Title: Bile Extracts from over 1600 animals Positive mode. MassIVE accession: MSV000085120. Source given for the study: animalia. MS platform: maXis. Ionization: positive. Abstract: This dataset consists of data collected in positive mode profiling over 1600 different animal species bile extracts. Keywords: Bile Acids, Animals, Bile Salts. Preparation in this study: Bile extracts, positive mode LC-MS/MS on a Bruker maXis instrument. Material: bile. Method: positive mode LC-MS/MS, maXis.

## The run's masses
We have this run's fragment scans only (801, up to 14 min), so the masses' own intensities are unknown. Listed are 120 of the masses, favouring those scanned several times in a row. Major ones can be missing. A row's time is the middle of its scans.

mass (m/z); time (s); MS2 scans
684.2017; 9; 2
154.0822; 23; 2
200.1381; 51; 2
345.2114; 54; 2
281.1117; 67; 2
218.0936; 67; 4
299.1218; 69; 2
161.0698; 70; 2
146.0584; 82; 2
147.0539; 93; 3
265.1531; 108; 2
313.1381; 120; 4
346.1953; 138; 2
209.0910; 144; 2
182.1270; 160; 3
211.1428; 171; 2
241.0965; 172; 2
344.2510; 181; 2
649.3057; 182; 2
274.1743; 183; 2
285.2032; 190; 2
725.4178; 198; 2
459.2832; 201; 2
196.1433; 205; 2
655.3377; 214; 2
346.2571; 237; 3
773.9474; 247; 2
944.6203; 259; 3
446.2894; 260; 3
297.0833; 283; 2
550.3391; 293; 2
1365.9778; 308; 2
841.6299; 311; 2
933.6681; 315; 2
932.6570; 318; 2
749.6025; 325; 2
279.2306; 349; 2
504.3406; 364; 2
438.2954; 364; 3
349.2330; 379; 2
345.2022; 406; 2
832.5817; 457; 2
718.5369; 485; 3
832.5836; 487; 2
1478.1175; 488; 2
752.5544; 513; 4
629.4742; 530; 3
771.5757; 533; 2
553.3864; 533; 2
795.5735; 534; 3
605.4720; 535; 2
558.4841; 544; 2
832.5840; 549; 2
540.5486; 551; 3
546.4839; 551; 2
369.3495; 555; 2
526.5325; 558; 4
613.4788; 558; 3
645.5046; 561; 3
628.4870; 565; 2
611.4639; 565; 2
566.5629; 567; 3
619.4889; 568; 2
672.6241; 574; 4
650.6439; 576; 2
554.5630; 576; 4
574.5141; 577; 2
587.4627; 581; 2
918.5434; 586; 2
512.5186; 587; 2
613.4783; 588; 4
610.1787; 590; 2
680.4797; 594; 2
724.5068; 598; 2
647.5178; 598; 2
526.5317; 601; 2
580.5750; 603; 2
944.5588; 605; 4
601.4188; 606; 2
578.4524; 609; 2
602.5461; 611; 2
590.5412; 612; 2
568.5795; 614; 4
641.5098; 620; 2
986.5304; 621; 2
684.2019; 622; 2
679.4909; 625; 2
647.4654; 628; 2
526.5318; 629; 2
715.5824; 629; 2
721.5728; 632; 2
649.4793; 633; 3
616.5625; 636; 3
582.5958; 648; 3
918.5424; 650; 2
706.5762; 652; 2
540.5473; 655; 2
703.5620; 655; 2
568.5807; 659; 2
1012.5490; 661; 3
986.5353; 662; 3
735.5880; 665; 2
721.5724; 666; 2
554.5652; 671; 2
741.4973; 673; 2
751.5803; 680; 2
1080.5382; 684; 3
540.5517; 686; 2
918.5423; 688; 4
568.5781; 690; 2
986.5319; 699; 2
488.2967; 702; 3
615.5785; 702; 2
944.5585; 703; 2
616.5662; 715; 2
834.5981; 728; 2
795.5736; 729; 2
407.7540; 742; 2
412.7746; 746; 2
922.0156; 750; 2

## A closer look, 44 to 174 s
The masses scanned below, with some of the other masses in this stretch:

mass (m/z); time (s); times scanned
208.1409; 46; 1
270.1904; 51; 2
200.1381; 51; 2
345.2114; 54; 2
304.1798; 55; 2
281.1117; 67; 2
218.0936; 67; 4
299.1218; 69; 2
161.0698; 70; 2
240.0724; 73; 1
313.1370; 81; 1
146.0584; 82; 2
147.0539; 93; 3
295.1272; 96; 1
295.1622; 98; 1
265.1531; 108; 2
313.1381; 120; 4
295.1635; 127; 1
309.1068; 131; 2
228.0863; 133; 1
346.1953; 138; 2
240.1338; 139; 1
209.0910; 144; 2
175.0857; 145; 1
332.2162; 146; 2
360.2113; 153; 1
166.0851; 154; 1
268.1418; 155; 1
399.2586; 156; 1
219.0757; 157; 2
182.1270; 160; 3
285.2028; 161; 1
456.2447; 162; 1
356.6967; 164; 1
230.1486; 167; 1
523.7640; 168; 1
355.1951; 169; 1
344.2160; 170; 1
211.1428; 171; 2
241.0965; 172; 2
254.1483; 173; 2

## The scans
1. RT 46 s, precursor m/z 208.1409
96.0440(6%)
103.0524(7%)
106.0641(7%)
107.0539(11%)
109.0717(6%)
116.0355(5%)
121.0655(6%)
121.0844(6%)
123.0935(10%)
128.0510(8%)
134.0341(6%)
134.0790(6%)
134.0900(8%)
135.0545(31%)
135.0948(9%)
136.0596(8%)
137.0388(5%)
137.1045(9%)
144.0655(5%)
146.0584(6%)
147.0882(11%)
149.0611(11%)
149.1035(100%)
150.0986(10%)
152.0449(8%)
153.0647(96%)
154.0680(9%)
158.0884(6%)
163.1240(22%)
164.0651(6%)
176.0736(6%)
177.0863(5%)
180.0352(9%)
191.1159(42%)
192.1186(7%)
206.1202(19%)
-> Low-mass fragments fit 134.0790 C5H12NO3+.

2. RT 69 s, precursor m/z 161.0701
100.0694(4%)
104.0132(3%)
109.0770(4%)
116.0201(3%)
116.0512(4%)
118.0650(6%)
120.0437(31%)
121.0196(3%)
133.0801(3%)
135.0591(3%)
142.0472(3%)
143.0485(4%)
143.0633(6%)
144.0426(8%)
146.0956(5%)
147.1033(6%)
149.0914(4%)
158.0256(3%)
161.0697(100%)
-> Best ion formula, uncertain: C9H9N2O+.
Annotated peaks:
118.0650: C8H8N+
120.0437: C7H6NO+
144.0426: C9H6NO+
161.0697: precursor

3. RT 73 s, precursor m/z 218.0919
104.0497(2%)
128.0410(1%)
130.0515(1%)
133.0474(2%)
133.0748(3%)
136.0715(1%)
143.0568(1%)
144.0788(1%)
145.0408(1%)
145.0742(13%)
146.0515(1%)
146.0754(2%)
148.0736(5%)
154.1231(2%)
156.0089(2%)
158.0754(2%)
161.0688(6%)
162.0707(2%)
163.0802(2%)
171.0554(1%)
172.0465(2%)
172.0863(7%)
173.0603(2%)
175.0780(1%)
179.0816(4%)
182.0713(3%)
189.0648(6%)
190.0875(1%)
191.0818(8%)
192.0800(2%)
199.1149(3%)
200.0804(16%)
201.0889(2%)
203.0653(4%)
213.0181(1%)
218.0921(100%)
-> Ion C11H12N3O2+, likely [M+H]+ of C11H11N3O2; structure open.
Annotated peaks:
104.0497: C7H6N+
133.0748: C8H9N2+
144.0788: C10H10N+
145.0742: C9H9N2+
148.0736: C9H10NO+
161.0688: C9H9N2O+
171.0554: C10H7N2O+
172.0863: C10H10N3+
179.0816: C9H11N2O2+
182.0713: C11H8N3+
189.0648: C10H9N2O2+
191.0818: C10H11N2O2+
200.0804: C11H10N3O+
218.0921: precursor

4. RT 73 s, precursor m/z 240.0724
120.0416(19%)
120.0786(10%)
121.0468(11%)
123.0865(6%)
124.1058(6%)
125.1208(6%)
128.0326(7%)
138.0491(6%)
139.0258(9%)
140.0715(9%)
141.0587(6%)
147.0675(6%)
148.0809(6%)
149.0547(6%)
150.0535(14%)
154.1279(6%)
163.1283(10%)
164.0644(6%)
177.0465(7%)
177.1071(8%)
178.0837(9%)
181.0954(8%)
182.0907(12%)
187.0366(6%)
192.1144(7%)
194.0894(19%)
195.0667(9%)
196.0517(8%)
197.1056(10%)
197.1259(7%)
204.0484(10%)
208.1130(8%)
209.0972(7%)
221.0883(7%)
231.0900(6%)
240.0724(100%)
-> Best ion formula, uncertain: C11H11N3NaO2+. This ion alone may not settle the call.

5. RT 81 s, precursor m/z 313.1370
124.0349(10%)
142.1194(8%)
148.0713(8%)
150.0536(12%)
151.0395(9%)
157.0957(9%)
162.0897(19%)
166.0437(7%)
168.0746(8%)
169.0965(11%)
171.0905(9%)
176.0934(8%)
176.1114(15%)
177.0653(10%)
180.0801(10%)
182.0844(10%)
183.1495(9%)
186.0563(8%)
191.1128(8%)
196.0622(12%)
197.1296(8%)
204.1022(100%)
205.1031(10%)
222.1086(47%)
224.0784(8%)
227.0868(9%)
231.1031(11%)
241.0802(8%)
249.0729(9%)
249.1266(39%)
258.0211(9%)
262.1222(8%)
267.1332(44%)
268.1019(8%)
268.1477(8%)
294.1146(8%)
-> Ranked ion formulas (unconfirmed): C14H21N2O6+ 0.25.

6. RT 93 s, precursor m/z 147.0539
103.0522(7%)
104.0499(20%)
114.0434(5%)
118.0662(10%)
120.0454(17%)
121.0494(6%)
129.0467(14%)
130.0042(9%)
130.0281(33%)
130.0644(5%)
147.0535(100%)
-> Best ion formula, uncertain: C8H7N2O+. This scan alone may not settle the call.

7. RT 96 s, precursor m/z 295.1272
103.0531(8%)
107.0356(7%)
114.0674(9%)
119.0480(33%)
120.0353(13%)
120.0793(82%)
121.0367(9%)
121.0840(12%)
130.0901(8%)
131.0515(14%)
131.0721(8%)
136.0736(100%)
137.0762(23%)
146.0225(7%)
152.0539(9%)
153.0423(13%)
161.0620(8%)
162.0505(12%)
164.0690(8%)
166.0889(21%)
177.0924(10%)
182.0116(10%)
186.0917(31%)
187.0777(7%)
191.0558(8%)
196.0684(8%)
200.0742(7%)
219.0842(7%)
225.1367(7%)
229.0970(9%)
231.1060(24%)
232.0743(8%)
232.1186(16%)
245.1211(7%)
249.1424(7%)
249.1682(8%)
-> Best ion formula, uncertain: C14H19N2O5+. Likely class: Carboxylic acids and derivatives.
Ranked candidates for C14H18N2O5 [M+H]+:
Glutamylphenylalanine, NC(CCC(=O)NC(Cc1ccccc1)C(=O)O)C(=O)O: 0.28
none of these: 0.72
Annotated peaks:
103.0531: C8H7+
119.0480: C8H7O+
120.0793: C8H10N+
136.0736: C8H10NO+
152.0539: C4H10NO5+
164.0690: C9H10NO2+
186.0917: C12H12NO+
229.0970: C13H13N2O2+

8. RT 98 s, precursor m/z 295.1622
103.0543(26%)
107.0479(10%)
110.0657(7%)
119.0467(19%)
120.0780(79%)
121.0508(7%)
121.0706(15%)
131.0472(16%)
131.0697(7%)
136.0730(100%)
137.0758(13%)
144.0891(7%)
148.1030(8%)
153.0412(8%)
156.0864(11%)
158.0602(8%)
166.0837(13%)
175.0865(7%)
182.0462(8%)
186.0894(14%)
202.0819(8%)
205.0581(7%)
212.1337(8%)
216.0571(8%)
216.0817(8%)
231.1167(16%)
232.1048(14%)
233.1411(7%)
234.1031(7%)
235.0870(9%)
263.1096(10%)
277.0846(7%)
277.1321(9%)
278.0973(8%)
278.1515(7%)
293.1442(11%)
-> Likely H-Tyr-Leu-OH, CC(C)CC(NC(=O)C(N)Cc1ccc(O)cc1)C(=O)O or a close isomer (C15H22N2O4, [M+H]+). Likely class: Carboxylic acids and derivatives. This scan alone may not settle the call.
Ranked candidates for C15H22N2O4 [M+H]+:
H-Tyr-Leu-OH, CC(C)CC(NC(=O)C(N)Cc1ccc(O)cc1)C(=O)O: 0.33
H-Tyr-Ile-OH, CCC(C)C(NC(=O)C(N)Cc1ccc(O)cc1)C(=O)O: 0.08
none of these: 0.59
Annotated peaks:
103.0543: C8H7+
107.0479: C7H7O+
131.0472: C9H7O+
131.0697: C6H11O3+
158.0602: C10H8NO+
175.0865: C10H11N2O+
186.0894: C12H12NO+

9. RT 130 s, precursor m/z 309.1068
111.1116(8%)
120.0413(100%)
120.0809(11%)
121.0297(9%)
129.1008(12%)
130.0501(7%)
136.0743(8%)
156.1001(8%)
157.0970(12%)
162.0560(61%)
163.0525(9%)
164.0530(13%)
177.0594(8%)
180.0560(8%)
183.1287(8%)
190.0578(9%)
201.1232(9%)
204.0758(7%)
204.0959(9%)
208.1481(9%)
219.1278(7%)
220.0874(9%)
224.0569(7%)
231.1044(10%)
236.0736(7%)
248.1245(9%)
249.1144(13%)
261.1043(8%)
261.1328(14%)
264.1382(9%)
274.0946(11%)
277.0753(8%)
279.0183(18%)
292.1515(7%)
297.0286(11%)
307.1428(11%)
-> Tentatively 2-[(4-acetamidobenzoyl)amino]pentanedioic acid, CC(=O)Nc1ccc(C(=O)NC(CCC(=O)O)C(=O)O)cc1 (C14H16N2O6, [M+H]+). This scan alone may not settle the call.
Ranked candidates for C14H16N2O6 [M+H]+:
2-[(4-acetamidobenzoyl)amino]pentanedioic acid, CC(=O)Nc1ccc(C(=O)NC(CCC(=O)O)C(=O)O)cc1: 0.63
none of these: 0.37
Annotated peaks:
120.0809: C8H10N+
129.1008: C6H13N2O+
130.0501: C5H8NO3+
136.0743: C8H10NO+
156.1001: C8H14NO2+
157.0970: C7H13N2O2+
163.0525: C13H7+
164.0530: C5H10NO5+

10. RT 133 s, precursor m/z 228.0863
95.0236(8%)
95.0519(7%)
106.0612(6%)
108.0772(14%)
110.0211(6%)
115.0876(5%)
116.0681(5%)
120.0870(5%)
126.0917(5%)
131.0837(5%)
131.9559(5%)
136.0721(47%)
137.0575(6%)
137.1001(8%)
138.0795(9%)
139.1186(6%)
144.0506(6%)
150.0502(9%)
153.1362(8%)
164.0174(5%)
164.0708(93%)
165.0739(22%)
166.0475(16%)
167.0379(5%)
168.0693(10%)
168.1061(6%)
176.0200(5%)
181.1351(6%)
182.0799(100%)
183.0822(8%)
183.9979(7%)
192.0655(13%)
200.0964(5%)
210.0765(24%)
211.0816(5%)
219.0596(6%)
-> Ion C10H14NO5+, likely [M+H]+ of C10H13NO5; structure open.
Annotated peaks:
126.0917: C7H12NO+
137.0575: C8H9O2+
164.0708: C9H10NO2+
166.0475: C8H8NO3+
182.0799: C9H12NO3+
192.0655: C10H10NO3+
210.0765: C10H12NO4+

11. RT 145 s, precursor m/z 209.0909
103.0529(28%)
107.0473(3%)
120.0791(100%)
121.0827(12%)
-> Ion C10H13N2O3+, likely [M+H]+ of C10H12N2O3; structure open. Likely class: Carboxylic acids and derivatives.
Ranked candidates for C10H12N2O3 [M+H]+:
N-carbamoylphenylalanine, NC(=O)NC(Cc1ccccc1)C(=O)O: 0.46
none of these: 0.54
Annotated peaks:
103.0529: C8H7+
120.0791: C8H10N+

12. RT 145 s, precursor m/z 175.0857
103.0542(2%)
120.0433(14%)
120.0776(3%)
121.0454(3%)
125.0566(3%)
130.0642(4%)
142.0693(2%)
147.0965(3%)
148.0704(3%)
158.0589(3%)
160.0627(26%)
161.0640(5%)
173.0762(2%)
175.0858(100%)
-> Ion C10H11N2O+, likely [M+H]+ of C10H10N2O; structure open.
Ranked candidates for C10H10N2O [M+H]+:
2-ethyl-3H-quinazolin-4-one, CCc1nc2ccccc2c(=O)[nH]1: 0.21
none of these: 0.79
Annotated peaks:
103.0542: C8H7+
120.0433: C7H6NO+
130.0642: C9H8N+
158.0589: C10H8NO+
175.0858: precursor

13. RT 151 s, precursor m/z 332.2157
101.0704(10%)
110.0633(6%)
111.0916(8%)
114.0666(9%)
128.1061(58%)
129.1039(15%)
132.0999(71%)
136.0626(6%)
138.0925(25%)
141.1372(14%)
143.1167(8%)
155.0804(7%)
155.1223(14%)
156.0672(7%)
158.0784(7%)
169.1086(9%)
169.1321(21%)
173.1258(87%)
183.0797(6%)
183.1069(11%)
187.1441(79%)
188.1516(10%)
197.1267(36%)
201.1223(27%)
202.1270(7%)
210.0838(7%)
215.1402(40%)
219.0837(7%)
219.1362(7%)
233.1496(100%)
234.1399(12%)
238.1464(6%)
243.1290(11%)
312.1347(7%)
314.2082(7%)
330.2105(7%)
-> Ion C15H30N3O5+, likely [M+H]+ of C15H29N3O5; structure open. Likely class: Polypeptides.
Ranked candidates for C15H29N3O5 [M+H]+:
Val-Thr-Ile, CCC(C)C(NC(=O)C(NC(=O)C(N)C(C)C)C(C)O)C(=O)O: 0.08
Val-Thr-Leu, CC(C)CC(NC(=O)C(NC(=O)C(N)C(C)C)C(C)O)C(=O)O: 0.06
none of these: 0.86
Annotated peaks:
101.0704: C4H9N2O+
111.0916: C6H11N2+
128.1061: C7H14NO+
132.0999: C6H14NO2+
141.1372: C8H17N2+
143.1167: C7H15N2O+
155.0804: C7H11N2O2+
169.1321: C9H17N2O+
187.1441: C9H19N2O2+
197.1267: C10H17N2O2+
201.1223: C9H17N2O3+
219.1362: C14H19O2+
233.1496: C10H21N2O4+
314.2082: C15H28N3O4+

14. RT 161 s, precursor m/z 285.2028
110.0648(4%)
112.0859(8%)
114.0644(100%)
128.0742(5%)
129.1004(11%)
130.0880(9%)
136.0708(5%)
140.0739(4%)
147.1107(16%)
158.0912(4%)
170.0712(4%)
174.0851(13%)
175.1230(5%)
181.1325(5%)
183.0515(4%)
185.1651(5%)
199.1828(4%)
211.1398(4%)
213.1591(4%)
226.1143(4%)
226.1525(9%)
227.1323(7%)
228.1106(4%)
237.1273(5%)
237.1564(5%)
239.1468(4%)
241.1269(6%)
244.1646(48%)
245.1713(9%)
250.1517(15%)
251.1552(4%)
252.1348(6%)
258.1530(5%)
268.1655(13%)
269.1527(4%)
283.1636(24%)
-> Low-mass fragments fit 114.0644 C4H8N3O+.

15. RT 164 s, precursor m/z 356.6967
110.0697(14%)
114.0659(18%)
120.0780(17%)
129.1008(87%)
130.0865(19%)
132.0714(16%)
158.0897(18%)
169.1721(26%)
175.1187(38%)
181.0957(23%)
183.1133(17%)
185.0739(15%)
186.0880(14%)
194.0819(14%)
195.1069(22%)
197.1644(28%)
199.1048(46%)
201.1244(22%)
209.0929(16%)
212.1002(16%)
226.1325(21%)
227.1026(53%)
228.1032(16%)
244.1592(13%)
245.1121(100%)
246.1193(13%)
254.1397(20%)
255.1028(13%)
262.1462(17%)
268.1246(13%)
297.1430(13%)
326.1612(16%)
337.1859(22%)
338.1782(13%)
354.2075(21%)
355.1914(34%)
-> Low-mass fragments fit 130.0865 C6H12NO2+.

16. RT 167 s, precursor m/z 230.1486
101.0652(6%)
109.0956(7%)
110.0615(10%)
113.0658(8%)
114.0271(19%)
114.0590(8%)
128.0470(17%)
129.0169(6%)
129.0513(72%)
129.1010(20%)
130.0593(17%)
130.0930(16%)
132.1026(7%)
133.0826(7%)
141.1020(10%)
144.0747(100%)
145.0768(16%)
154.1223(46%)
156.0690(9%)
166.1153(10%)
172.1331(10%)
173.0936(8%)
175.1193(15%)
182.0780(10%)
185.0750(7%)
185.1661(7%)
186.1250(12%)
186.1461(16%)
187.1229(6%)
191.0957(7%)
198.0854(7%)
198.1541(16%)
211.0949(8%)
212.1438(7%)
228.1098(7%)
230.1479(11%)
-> Ranked ion formulas (unconfirmed): C10H20N3O3+ 0.16. Low-mass fragments fit 144.0747 C5H10N3O2+, 132.1026 C6H14NO2+.

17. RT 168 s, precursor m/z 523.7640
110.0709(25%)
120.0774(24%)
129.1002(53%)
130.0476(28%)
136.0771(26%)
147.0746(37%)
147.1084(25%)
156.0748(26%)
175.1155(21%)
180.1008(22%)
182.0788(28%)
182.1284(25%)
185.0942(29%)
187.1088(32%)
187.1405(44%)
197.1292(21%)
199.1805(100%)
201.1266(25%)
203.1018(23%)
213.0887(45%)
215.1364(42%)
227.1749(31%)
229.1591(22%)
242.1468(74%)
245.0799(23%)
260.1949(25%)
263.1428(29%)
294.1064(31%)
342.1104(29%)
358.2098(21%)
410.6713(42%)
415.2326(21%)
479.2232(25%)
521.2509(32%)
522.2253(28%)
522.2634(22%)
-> Low-mass fragments fit 147.0746 C5H11N2O3+.

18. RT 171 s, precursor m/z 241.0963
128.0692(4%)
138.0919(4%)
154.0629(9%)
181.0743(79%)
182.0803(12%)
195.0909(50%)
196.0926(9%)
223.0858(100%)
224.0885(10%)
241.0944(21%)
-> [M+H]+ of C14H12N2O2. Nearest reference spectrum 3-(9H-pyrido(3,4-b)indol-1-yl)propanoic acid, O=C(O)CCc1nccc2c1[nH]c1ccccc12; the fit is partial, so an isomer is as likely. Belongs to Alkaloids and derivatives > Harmala alkaloids.
Annotated peaks:
154.0629: C11H8N+
181.0743: C12H9N2+
195.0909: C13H11N2+
223.0858: C14H11N2O+
241.0944: precursor

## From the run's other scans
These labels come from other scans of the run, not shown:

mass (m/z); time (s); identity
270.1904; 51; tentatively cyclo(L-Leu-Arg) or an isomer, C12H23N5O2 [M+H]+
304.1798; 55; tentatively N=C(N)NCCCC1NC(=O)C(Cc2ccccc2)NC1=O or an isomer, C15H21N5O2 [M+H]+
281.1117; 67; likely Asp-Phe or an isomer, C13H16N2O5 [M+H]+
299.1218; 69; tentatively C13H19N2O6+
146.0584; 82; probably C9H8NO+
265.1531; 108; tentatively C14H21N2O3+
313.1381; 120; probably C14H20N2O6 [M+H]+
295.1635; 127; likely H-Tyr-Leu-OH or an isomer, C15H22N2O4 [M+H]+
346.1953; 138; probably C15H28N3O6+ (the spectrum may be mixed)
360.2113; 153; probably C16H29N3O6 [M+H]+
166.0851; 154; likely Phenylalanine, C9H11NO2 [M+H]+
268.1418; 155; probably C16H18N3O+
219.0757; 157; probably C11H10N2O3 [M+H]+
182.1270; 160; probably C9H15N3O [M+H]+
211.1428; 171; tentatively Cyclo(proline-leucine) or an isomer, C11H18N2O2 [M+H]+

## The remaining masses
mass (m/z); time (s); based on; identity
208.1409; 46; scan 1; unknown
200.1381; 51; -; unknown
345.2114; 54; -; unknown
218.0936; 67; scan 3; probably C11H11N3O2 [M+H]+
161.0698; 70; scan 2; tentatively C9H9N2O+
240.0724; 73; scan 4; tentatively C11H11N3NaO2+
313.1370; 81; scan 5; unknown
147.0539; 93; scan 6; tentatively C8H7N2O+
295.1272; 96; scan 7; tentatively C14H19N2O5+
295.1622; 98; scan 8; likely H-Tyr-Leu-OH or an isomer, C15H22N2O4 [M+H]+
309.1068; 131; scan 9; tentatively 2-[(4-acetamidobenzoyl)amino]pentanedioic acid, C14H16N2O6 [M+H]+
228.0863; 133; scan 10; probably C10H13NO5 [M+H]+
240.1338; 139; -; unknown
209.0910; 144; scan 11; probably C10H12N2O3 [M+H]+
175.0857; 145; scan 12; probably C10H10N2O [M+H]+
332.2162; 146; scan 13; probably C15H29N3O5 [M+H]+
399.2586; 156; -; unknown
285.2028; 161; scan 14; unknown
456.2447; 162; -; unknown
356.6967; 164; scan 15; unknown
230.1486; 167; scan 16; unknown
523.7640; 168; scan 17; unknown
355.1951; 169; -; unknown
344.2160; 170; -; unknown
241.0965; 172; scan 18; tentatively 3-(9H-pyrido(3,4-b)indol-1-yl)propanoic acid or an isomer, C14H12N2O2 [M+H]+
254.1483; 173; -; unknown